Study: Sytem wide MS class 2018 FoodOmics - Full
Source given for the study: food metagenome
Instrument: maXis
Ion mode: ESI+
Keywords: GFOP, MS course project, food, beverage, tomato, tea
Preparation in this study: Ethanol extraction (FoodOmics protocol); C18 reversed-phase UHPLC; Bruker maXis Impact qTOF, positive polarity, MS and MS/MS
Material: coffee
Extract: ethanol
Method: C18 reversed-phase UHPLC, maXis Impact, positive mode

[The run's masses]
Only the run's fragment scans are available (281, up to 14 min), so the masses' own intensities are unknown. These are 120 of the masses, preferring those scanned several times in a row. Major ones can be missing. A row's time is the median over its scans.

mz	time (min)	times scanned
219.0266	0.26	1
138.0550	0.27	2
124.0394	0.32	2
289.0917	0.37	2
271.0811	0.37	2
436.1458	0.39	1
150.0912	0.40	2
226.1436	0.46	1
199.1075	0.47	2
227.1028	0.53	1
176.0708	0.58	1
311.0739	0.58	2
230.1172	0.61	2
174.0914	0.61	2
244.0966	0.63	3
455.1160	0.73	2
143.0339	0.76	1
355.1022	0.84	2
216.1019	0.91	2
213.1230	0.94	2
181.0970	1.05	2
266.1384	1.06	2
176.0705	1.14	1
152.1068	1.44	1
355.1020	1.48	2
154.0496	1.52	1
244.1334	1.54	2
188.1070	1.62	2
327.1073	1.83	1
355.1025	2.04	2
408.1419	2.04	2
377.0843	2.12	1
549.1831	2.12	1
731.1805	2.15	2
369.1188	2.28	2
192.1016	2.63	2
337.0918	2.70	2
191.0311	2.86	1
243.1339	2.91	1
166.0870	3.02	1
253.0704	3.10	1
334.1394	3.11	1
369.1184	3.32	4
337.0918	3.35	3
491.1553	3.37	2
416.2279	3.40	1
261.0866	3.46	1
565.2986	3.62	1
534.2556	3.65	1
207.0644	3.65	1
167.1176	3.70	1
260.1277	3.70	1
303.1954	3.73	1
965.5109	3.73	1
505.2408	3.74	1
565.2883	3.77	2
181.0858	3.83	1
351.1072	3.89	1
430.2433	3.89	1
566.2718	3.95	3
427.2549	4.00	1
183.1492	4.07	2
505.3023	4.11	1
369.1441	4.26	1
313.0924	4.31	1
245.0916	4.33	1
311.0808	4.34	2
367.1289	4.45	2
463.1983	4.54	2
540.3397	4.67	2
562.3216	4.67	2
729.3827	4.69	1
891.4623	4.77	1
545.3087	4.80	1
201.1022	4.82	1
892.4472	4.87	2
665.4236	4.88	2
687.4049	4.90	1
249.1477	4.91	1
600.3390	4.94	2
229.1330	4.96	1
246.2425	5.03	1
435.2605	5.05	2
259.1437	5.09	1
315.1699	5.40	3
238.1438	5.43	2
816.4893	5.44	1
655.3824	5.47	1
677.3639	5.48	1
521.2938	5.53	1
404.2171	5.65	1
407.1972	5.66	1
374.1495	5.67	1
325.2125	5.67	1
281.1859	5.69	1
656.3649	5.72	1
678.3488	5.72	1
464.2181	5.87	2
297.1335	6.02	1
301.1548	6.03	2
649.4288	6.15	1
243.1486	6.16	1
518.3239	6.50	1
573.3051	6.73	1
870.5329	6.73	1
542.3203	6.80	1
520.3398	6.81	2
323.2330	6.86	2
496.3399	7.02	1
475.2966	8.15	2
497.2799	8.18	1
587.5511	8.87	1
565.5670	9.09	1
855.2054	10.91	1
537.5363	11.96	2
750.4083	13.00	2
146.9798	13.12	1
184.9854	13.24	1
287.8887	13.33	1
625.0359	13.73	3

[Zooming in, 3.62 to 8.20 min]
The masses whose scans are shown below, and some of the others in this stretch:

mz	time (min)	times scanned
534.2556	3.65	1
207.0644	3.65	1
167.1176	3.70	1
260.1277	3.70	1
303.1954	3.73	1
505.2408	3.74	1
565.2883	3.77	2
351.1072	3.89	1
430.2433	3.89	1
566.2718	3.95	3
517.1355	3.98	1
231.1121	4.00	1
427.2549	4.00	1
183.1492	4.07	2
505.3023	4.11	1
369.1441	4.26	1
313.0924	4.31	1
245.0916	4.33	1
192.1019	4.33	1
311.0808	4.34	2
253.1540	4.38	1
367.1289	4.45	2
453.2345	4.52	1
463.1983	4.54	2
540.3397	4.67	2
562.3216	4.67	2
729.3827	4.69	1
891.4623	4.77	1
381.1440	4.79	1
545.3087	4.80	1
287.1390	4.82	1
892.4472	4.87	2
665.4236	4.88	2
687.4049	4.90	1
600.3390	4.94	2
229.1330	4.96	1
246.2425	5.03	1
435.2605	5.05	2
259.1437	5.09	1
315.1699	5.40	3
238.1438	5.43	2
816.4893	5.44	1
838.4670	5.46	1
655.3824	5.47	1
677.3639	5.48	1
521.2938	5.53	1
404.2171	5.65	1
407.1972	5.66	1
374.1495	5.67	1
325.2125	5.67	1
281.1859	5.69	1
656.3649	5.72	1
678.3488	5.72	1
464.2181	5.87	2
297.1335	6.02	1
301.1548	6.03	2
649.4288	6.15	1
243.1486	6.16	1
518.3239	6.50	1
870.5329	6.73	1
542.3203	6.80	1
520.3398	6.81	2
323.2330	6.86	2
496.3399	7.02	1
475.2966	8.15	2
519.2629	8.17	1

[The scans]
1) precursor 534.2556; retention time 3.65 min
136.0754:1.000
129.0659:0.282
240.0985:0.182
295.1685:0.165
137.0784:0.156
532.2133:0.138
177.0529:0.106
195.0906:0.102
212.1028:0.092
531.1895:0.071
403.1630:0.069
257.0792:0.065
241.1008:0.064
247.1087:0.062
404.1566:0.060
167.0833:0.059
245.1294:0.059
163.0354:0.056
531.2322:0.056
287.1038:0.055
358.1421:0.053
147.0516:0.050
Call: C25H36N5O8+; most likely C25H35N5O8 as [M+H]+. No structure assigned. Estimated probability 0.89. Class: Polypeptides.
Annotated peaks:
  m/z 129.0659 C5H9N2O2+
  m/z 136.0754 C8H10NO+
  m/z 163.0354 C4H7N2O5+
  m/z 177.0529 C8H7N3O2+•
  m/z 212.1028 C9H14N3O3+
  m/z 240.0985 C10H14N3O4+
  m/z 245.1294 C14H17N2O2+
  m/z 247.1087 C13H15N2O3+
  m/z 287.1038 C15H15N2O4+
  m/z 295.1685 C20H23O2+
  m/z 404.1566 C18H22N5O6+ (loss of C7H14O2)
Possible structures for C25H35N5O8 [M+H]+ (probability):
  CC(C)CC(NC(=O)C(Cc1ccc(O)cc1)NC(=O)C(CCC(N)=O)NC(=O)C1CCC(=O)N1)C(=O)O (in silico) (8%)
  CCC(C)C(NC(=O)C(Cc1ccc(O)cc1)NC(=O)C(CCC(N)=O)NC(=O)C1CCC(=O)N1)C(=O)O (in silico) (4%)
  none of these (88%)

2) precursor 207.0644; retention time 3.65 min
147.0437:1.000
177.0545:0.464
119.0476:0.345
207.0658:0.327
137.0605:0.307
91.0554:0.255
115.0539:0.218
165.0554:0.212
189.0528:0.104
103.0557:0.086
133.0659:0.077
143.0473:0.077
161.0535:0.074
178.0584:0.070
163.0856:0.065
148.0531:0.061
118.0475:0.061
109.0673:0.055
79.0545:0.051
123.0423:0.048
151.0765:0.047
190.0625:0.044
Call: Ion formula probably C11H11O4+. Estimated probability 0.85.
Annotated peaks:
  m/z 79.0545 C6H7+ (loss of C5H4O4)
  m/z 115.0539 C9H7+ (loss of C2H4O4)
  m/z 137.0605 C8H9O2+ (loss of C3H2O2)
  m/z 147.0437 C9H7O2+ (loss of C2H4O2)
  m/z 165.0554 C9H9O3+ (loss of C2H2O)
  m/z 177.0545 C10H9O3+ (loss of CH2O)
  m/z 207.0658 precursor

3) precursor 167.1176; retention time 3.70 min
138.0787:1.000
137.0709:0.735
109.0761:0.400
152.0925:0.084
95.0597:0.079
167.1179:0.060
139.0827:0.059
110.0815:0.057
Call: C9H15N2O+; most likely C9H14N2O as [M+H]+. No structure assigned. Estimated probability 1.00. Class: Diazines.
Annotated peaks:
  m/z 95.0597 C5H7N2+ (loss of C4H8O)
  m/z 109.0761 C6H9N2+ (loss of C3H6O)
  m/z 137.0709 C7H9N2O+ (loss of C2H6)
  m/z 138.0787 C7H10N2O+•
  m/z 167.1179 precursor
Possible structures for C9H14N2O [M+H]+ (probability):
  CCC(C)c1nccnc1OC (49%)
  none of these (51%)

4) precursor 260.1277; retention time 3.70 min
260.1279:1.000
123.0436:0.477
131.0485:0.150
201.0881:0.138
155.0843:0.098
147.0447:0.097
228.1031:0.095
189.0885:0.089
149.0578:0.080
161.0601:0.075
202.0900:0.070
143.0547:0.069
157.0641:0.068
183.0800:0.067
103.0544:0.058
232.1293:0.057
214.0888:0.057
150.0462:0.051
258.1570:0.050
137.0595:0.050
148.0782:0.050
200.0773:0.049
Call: Composition C15H18NO3+; not identified further. Estimated probability 0.90.
Annotated peaks:
  m/z 103.0544 C8H7+ (loss of C7H11NO3)
  m/z 123.0436 C7H7O2+ (loss of C8H11NO)
  m/z 131.0485 C9H7O+ (loss of C6H11NO2)
  m/z 137.0595 C8H9O2+ (loss of C7H9NO)
  m/z 147.0447 C9H7O2+ (loss of C6H11NO)
  m/z 157.0641 C11H9O+ (loss of C4H9NO2)
  m/z 161.0601 C10H9O2+ (loss of C5H9NO)
  m/z 183.0800 C13H11O+ (loss of C2H7NO2)
  m/z 260.1279 precursor

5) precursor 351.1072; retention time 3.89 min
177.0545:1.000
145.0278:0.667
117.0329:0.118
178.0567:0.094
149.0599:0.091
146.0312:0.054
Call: Composition C17H19O8+; not identified further. Estimated probability 1.00.
Annotated peaks:
  m/z 117.0329 C8H5O+
  m/z 145.0278 C9H5O2+
  m/z 149.0599 C9H9O2+
  m/z 177.0545 C10H9O3+ (loss of C7H10O5)

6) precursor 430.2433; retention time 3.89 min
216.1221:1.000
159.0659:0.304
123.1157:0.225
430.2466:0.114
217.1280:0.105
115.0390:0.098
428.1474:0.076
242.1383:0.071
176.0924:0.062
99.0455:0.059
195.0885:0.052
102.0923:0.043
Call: [M+H]+ of C21H35NO8, probably COC(=O)CCC(=O)OCCN1C(C)(C)CC(OC(=O)CCC(=O)OC)CC1(C)C. Estimated probability 0.77.
Annotated peaks:
  m/z 102.0923 C5H12NO+
  m/z 115.0390 C5H7O3+
  m/z 159.0659 C7H11O4+
  m/z 176.0924 C7H14NO4+
  m/z 216.1221 C10H18NO4+
  m/z 242.1383 C12H20NO4+ (loss of C9H16O4)
  m/z 430.2466 precursor
Possible structures for C21H35NO8 [M+H]+ (probability):
  COC(=O)CCC(=O)OCCN1C(C)(C)CC(OC(=O)CCC(=O)OC)CC1(C)C (77%)
  none of these (23%)

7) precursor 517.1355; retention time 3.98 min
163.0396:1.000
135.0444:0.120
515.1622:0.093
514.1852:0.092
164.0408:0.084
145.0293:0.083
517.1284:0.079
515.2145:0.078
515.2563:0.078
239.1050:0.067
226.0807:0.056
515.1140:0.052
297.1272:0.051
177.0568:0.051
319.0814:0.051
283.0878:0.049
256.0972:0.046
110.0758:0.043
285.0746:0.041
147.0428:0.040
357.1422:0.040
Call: Ion formula probably C25H25O12+. Estimated probability 0.80.
Annotated peaks:
  m/z 135.0444 C8H7O2+
  m/z 145.0293 C9H5O2+
  m/z 163.0396 C9H7O3+
  m/z 297.1272 C22H17O+
  m/z 319.0814 C16H15O7+ (loss of C9H10O5)
  m/z 517.1284 precursor
Possible structures for C25H24O12 [M+H]+ (probability):
  O=C(C=Cc1ccc(O)c(O)c1)OC1CC(O)(C(=O)O)CC(O)C1OC(=O)C=Cc1cc(O)cc(O)c1 (5%)
  Isochlorogenic acid A, O=C(C=Cc1ccc(O)c(O)c1)OC1CC(O)(C(=O)O)CC(OC(=O)C=Cc2ccc(O)c(O)c2)C1O (4%)
  3,4-di-O-caffeoylquinic acid, O=C(C=Cc1ccc(O)c(O)c1)OC1CC(O)(C(=O)O)CC(O)C1OC(=O)C=Cc1ccc(O)c(O)c1 (3%)
  none of these (88%)

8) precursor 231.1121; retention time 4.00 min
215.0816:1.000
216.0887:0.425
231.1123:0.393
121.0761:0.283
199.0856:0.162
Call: C13H15N2O2+; most likely C13H14N2O2 as [M+H]+. No structure assigned. Estimated probability 0.85.
Annotated peaks:
  m/z 121.0761 C7H9N2+ (loss of C6H6O2)
  m/z 215.0816 C12H11N2O2+ (loss of CH4)
  m/z 216.0887 C12H12N2O2+•
  m/z 231.1123 precursor
Possible structures for C13H14N2O2 [M+H]+ (probability):
  2-methoxy-4-[(E)-2-(5-methyl-1H-pyrazol-3-yl)ethenyl]phenol, COc1cc(C=Cc2cc(C)[nH]n2)ccc1O (8%)
  3-methoxy-4-[(E)-2-(5-methyl-1H-pyrazol-3-yl)ethenyl]phenol, COc1cc(O)ccc1C=Cc1cc(C)[nH]n1 (5%)
  2-methoxy-5-[2-(5-methyl-1H-pyrazol-3-yl)ethenyl]phenol, COc1ccc(C=Cc2cc(C)[nH]n2)cc1O (4%)
  none of these (83%)

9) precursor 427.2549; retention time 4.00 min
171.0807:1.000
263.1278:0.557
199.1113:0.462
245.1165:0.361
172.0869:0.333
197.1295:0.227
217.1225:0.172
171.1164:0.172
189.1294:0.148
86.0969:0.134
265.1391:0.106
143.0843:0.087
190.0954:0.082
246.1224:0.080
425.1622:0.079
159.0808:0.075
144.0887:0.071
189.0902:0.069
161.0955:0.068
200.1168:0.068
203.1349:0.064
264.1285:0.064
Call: C20H35N4O6+; most likely C20H34N4O6 as [M+H]+. No structure assigned. This scan alone may not settle the call. Estimated probability 0.77.
Annotated peaks:
  m/z 86.0969 C5H12N+
  m/z 159.0808 C11H11O+
  m/z 161.0955 C11H13O+
  m/z 171.0807 C12H11O+
  m/z 171.1164 C13H15+
  m/z 189.0902 C12H13O2+
  m/z 199.1113 C14H15O+
  m/z 217.1225 C14H17O2+
  m/z 263.1278 C15H19O4+ (loss of C5H16N4O2)
  m/z 265.1391 C10H21N2O6+ (loss of C10H14N2)
Possible structures for C20H34N4O6 [M+H]+ (probability):
  CC(C)CC(NC(=O)C(CC(C)C)NC(=O)C1CCC(=O)N1)C(=O)NC(C)C(=O)O (in silico) (6%)
  CCC(C)C(NC(=O)C1CCC(=O)N1)C(=O)NC(C(=O)NC(C)C(=O)O)C(C)CC (in silico) (4%)
  none of these (90%)

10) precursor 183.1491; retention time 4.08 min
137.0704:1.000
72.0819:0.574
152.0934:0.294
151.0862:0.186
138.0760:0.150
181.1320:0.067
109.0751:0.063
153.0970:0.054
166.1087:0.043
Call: Composition C10H19N2O+; not identified further. This scan alone may not settle the call. Some main peaks are unassigned, so the spectrum may be mixed.

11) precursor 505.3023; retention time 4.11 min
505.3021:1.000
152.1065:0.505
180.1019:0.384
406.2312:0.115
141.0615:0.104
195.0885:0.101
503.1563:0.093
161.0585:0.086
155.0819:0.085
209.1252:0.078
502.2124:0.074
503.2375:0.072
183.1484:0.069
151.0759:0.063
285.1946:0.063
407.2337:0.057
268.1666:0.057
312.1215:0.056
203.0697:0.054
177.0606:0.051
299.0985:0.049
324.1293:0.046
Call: Low-mass fragments fit 155.0819 C7H11N2O2+, 151.0759 C9H11O2+. Formula: undetermined. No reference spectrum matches.

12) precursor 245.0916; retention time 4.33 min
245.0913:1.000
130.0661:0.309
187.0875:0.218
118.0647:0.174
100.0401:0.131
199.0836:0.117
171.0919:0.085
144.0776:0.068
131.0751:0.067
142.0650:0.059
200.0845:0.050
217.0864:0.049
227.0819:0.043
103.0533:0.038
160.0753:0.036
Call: Ion formula probably C13H13N2O3+. Estimated probability 0.68.
Annotated peaks:
  m/z 100.0401 C4H6NO2+ (loss of C9H7NO)
  m/z 103.0533 C8H7+ (loss of C5H6N2O3)
  m/z 118.0647 C8H8N+ (loss of C5H5NO3)
  m/z 130.0661 C9H8N+ (loss of C4H5NO3)
  m/z 142.0650 C10H8N+ (loss of C3H5NO3)
  m/z 160.0753 C10H10NO+ (loss of C3H3NO2)
  m/z 171.0919 C11H11N2+ (loss of C2H2O3)
  m/z 187.0875 C11H11N2O+ (loss of C2H2O2)
  m/z 227.0819 C13H11N2O2+ (loss of H2O)
  m/z 245.0913 precursor

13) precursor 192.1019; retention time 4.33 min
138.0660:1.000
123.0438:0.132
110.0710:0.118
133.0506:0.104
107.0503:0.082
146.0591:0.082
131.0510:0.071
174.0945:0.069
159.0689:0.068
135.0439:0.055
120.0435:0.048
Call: Composition C11H14NO2+; not identified further. This scan alone may not settle the call. Some main peaks are unassigned, so the spectrum may be mixed.

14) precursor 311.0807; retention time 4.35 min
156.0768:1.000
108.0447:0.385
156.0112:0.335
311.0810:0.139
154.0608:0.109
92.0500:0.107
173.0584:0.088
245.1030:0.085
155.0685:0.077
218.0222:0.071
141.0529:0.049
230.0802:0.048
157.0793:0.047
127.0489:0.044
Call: [M+H]+ of C12H14N4O4S, probably Sulfadimethoxine, COc1cc(NS(=O)(=O)c2ccc(N)cc2)nc(OC)n1. Estimated probability 0.79. Class: Benzene and substituted derivatives.
Annotated peaks:
  m/z 92.0500 C6H6N+
  m/z 108.0447 C6H6NO+
  m/z 154.0608 C6H8N3O2+ (loss of C6H7NO2S)
  m/z 156.0112 C6H6NO2S+ (loss of C6H9N3O2)
  m/z 156.0768 C6H10N3O2+ (loss of C6H5NO2S)
  m/z 218.0222 C6H8N3O4S+ (loss of C6H7N)
  m/z 245.1030 C12H13N4O2+ (loss of H2O2S)
  m/z 311.0810 precursor
Possible structures for C12H14N4O4S [M+H]+ (probability):
  Sulfadimethoxine, COc1cc(NS(=O)(=O)c2ccc(N)cc2)nc(OC)n1 (79%)
  sulphamoprine, COc1cc(OC)nc(NS(=O)(=O)c2ccc(N)cc2)n1 (9%)
  Sulfadoxine, COc1ncnc(NS(=O)(=O)c2ccc(N)cc2)c1OC (5%)
  none of these (7%)

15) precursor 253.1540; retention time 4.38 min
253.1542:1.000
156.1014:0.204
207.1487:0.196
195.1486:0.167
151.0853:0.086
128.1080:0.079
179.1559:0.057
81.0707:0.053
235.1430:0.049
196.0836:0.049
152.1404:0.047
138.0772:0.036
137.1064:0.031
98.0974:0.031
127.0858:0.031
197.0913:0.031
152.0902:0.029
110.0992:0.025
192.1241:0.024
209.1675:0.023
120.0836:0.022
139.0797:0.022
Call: Ion formula probably C13H21N2O3+. Estimated probability 0.53.
Annotated peaks:
  m/z 81.0707 C6H9+ (loss of C7H12N2O3)
  m/z 127.0858 C6H11N2O+ (loss of C7H10O2)
  m/z 128.1080 C7H14NO+ (loss of C6H7NO2)
  m/z 137.1064 C8H13N2+ (loss of C5H8O3)
  m/z 156.1014 C8H14NO2+ (loss of C5H7NO)
  m/z 195.1486 C11H19N2O+ (loss of C2H2O2)
  m/z 196.0836 C9H12N2O3+•
  m/z 197.0913 C9H13N2O3+ (loss of C4H8)
  m/z 207.1487 C12H19N2O+ (loss of CH2O2)
  m/z 253.1542 precursor

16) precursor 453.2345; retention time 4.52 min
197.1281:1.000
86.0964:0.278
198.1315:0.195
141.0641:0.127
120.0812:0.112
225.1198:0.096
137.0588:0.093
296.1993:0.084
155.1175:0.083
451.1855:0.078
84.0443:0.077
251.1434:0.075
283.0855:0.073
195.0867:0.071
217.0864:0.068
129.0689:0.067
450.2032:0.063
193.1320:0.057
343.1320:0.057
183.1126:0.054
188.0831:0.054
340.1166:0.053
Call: Ion formula probably C21H33N4O7+. Estimated probability 0.67.
Annotated peaks:
  m/z 84.0443 C4H6NO+
  m/z 86.0964 C5H12N+
  m/z 120.0812 C8H10N+
  m/z 155.1175 C8H15N2O+
  m/z 183.1126 C9H15N2O2+
  m/z 197.1281 C10H17N2O2+
  m/z 217.0864 C13H13O3+
  m/z 225.1198 C6H17N4O5+
  m/z 251.1434 C18H19O+

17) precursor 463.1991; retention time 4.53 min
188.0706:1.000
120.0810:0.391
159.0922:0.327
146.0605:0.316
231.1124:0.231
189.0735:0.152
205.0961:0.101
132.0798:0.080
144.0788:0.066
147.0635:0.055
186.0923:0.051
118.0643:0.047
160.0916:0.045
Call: C25H27N4O5+; most likely C25H26N4O5 as [M+H]+. No structure assigned. Estimated probability 0.90. Class: Carboxylic acids and derivatives.
Annotated peaks:
  m/z 118.0643 C8H8N+
  m/z 120.0810 C8H10N+
  m/z 132.0798 C9H10N+
  m/z 146.0605 C9H8NO+
  m/z 159.0922 C10H11N2+
  m/z 186.0923 C12H12NO+
  m/z 188.0706 C11H10NO2+
  m/z 231.1124 C13H15N2O2+
Possible structures for C25H26N4O5 [M+H]+ (probability):
  O=C1CCC(C(=O)NC(Cc2ccccc2)C(=O)NC(Cc2c[nH]c3ccccc23)C(=O)O)N1 (in silico) (18%)
  O=C(CCC1NC(=O)C(Cc2ccccc2)NC1=O)NC(Cc1c[nH]c2ccccc12)C(=O)O (10%)
  none of these (72%)

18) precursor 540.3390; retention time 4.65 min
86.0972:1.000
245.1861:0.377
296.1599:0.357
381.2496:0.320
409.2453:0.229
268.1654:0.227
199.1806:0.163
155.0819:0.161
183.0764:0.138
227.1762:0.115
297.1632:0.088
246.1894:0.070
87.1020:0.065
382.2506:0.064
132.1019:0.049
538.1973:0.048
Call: C26H46N5O7+; most likely C26H45N5O7 as [M+H]+. No structure assigned. Estimated probability 0.90.
Annotated peaks:
  m/z 86.0972 C5H12N+
  m/z 132.1019 C6H14NO2+
  m/z 155.0819 C7H11N2O2+
  m/z 183.0764 C8H11N2O3+
  m/z 199.1806 C11H23N2O+
  m/z 227.1762 C12H23N2O2+
  m/z 245.1861 C12H25N2O3+
  m/z 268.1654 C13H22N3O3+
  m/z 296.1599 C14H22N3O4+
  m/z 381.2496 C19H33N4O4+ (loss of C7H13NO3)
  m/z 409.2453 C20H33N4O5+ (loss of C6H13NO2)

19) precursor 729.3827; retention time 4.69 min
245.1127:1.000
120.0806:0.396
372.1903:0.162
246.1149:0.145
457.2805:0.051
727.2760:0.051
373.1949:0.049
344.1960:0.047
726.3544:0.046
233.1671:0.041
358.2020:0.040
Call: C36H53N6O10+; most likely C36H52N6O10 as [M+H]+. No structure assigned. Estimated probability 0.74. Class: Polypeptides.
Annotated peaks:
  m/z 120.0806 C8H10N+
  m/z 245.1127 C10H17N2O5+
  m/z 344.1960 C19H26N3O3+

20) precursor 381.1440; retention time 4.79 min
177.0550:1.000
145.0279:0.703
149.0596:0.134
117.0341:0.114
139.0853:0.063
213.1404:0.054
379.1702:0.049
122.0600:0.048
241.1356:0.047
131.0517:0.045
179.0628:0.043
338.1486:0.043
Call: [M+H]+ of C21H20N2O5; probably COc1cc(C=CC(=O)NC(Cc2c[nH]c3ccccc23)C(=O)O)ccc1O or a near isomer. Estimated probability 0.81.
Annotated peaks:
  m/z 117.0341 C8H5O+
  m/z 122.0600 C7H8NO+
  m/z 145.0279 C9H5O2+
  m/z 149.0596 C9H9O2+
  m/z 177.0550 C10H9O3+
Possible structures for C21H20N2O5 [M+H]+ (probability):
  COc1cc(C=CC(=O)NC(Cc2c[nH]c3ccccc23)C(=O)O)ccc1O (43%)
  COc1cc(C=CC(=O)OC(=O)C(N)Cc2c[nH]c3ccccc23)ccc1O (in silico) (5%)
  none of these (52%)

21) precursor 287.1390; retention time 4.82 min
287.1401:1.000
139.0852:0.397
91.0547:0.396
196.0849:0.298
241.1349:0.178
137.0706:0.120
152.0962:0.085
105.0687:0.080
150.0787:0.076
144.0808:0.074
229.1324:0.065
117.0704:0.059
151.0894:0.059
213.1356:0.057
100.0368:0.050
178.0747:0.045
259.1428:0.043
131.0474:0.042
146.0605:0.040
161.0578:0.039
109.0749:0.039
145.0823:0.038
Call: Low-mass fragments fit 144.0808 C10H10N+, 117.0704 C9H9+, 91.0547 C7H7+. Possible markers: 91.0547 (benzyl or tropylium). Formula: undetermined. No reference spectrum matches.

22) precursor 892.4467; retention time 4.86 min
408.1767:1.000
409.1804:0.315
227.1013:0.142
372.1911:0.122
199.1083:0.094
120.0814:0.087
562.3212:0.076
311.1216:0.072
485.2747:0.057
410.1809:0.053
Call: C45H62N7O12+; most likely C45H61N7O12 as [M+H]+. No structure assigned. Estimated probability 0.76.
Annotated peaks:
  m/z 120.0814 C8H10N+
  m/z 199.1083 C9H15N2O3+
  m/z 227.1013 C8H13N5O3+•
  m/z 372.1911 C20H26N3O4+

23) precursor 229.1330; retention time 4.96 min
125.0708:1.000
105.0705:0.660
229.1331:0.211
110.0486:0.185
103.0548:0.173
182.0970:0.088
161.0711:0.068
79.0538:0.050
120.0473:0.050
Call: Low-mass fragments fit 125.0708 C6H9N2O+, 103.0548 C8H7+, 79.0538 C6H7+. Formula: undetermined. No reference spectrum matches.

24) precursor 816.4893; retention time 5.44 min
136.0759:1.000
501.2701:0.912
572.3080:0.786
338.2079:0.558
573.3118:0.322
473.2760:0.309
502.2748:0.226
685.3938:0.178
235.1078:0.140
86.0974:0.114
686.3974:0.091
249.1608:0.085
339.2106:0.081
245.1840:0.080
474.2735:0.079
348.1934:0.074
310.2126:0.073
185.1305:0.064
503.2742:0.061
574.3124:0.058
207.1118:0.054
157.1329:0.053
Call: C41H66N7O10+; most likely C41H65N7O10 as [M+H]+. No structure assigned. Estimated probability 0.75.
Annotated peaks:
  m/z 136.0759 C8H10NO+
  m/z 157.1329 C8H17N2O+
  m/z 235.1078 C12H15N2O3+
  m/z 249.1608 C14H21N2O2+
  m/z 310.2126 C16H28N3O3+
  m/z 348.1934 C19H22N7+
  m/z 572.3080 C29H42N5O7+

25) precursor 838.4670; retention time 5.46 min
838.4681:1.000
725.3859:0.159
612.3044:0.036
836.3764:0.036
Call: C41H65N7NaO10+; most likely C41H65N7O10 as [M+Na]+. No structure assigned. This scan alone may not settle the call. Estimated probability 0.77.

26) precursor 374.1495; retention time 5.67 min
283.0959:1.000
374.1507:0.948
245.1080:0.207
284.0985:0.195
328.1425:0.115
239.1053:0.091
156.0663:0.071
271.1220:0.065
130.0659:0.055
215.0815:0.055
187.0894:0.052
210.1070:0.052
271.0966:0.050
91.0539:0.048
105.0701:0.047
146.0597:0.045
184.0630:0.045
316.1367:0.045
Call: C22H20N3O3+; most likely C22H19N3O3 as [M+H]+. No structure assigned. Estimated probability 0.73.
Annotated peaks:
  m/z 91.0539 C7H7+
  m/z 105.0701 C8H9+
  m/z 130.0659 C9H8N+
  m/z 146.0597 C9H8NO+
  m/z 156.0663 C7H10NO3+
  m/z 215.0815 C12H11N2O2+ (loss of C10H9NO)
  m/z 245.1080 C17H13N2+ (loss of C5H7NO3)
  m/z 271.1220 C19H15N2+ (loss of C3H5NO3)
  m/z 283.0959 C15H13N3O3+•
  m/z 374.1507 precursor

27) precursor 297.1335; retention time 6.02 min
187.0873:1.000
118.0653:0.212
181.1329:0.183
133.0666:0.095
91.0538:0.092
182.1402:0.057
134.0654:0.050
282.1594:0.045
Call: Low-mass fragments fit 118.0653 C8H8N+, 91.0538 C7H7+. Formula: undetermined. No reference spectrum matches.

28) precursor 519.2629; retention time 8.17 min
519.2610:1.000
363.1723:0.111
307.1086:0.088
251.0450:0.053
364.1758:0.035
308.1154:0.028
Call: Ion formula probably C24H40N4NaO5S+. This ion alone may not settle the call. Estimated probability 0.51.
Annotated peaks:
  m/z 307.1086 C13H20N2NaO3S+
  m/z 519.2610 precursor

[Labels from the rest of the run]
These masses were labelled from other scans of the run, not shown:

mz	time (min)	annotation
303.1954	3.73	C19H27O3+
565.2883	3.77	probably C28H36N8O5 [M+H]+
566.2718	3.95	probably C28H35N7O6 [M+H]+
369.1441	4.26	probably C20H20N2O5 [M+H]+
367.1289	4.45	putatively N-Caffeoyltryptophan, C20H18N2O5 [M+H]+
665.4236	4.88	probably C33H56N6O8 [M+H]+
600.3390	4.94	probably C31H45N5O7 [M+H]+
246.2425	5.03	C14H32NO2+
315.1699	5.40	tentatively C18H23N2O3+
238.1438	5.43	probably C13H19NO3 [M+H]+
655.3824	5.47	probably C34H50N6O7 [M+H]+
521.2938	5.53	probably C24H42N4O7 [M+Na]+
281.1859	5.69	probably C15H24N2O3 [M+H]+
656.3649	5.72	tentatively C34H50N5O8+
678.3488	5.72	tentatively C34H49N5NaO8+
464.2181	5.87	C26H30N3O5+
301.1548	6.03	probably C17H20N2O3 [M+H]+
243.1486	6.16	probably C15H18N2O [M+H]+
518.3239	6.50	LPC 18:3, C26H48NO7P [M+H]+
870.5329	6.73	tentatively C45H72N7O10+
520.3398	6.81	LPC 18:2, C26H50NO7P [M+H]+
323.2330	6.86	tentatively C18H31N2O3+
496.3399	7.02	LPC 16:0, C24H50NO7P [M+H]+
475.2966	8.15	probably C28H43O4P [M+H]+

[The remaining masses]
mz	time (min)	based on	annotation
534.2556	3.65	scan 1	probably C25H35N5O8 [M+H]+
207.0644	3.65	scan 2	tentatively C11H11O4+
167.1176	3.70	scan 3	probably C9H14N2O [M+H]+
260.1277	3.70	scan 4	C15H18NO3+
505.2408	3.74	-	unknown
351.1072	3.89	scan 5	C17H19O8+
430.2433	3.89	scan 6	likely COC(=O)CCC(=O)OCCN1C(C)(C)CC(OC(=O)CCC(=O)OC)CC1(C)C, C21H35NO8 [M+H]+, usually a lab contaminant
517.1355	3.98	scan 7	tentatively C25H25O12+
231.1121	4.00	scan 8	probably C13H14N2O2 [M+H]+
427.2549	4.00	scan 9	probably C20H34N4O6 [M+H]+
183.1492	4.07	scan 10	probably C10H19N2O+ (the spectrum may be mixed)
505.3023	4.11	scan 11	unknown
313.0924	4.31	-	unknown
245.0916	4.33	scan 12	tentatively C13H13N2O3+
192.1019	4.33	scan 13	probably C11H14NO2+ (the spectrum may be mixed)
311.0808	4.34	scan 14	likely Sulfadimethoxine, C12H14N4O4S [M+H]+, often an added standard
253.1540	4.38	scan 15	tentatively C13H21N2O3+
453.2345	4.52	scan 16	tentatively C21H33N4O7+
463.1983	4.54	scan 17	probably C25H26N4O5 [M+H]+
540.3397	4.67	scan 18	probably C26H45N5O7 [M+H]+
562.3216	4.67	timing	probably [M+Na]+ of the molecule that gives 540.3397 (C26H45N5O7)
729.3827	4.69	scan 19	probably C36H52N6O10 [M+H]+
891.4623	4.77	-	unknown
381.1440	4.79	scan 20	likely COc1cc(C=CC(=O)NC(Cc2c[nH]c3ccccc23)C(=O)O)ccc1O or an isomer, C21H20N2O5 [M+H]+
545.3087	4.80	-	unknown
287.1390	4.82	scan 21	unknown
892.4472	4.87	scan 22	probably C45H61N7O12 [M+H]+
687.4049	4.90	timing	probably [M+Na]+ of the molecule that gives 665.4236 (C33H56N6O8)
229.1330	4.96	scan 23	unknown
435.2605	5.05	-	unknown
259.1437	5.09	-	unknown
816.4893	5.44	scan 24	probably C41H65N7O10 [M+H]+
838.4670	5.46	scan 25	probably C41H65N7O10 [M+Na]+
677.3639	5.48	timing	probably [M+Na]+ of the molecule that gives 655.3824 (C34H50N6O7)
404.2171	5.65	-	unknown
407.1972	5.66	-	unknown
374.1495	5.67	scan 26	probably C22H19N3O3 [M+H]+
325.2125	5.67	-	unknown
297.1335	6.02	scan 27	unknown
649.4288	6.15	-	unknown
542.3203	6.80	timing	probably [M+Na]+ of the molecule that gives 520.3398 (LPC 18:2)
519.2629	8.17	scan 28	tentatively C24H40N4NaO5S+

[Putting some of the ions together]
- At 4.67 min, 2 masses probably come from one molecule, C26H45N5O7: 540.3397 [M+H]+ and 562.3216 [M+Na]+.
- At 4.88 min, 2 masses probably come from one molecule, C33H56N6O8: 665.4236 [M+H]+ and 687.4049 [M+Na]+.
- At 5.47 min, 2 masses probably come from one molecule, C34H50N6O7: 655.3824 [M+H]+ and 677.3639 [M+Na]+.
- At 6.81 min, 2 masses probably come from one molecule, LPC 18:2 (C26H50NO7P): 520.3398 [M+H]+ and 542.3203 [M+Na]+.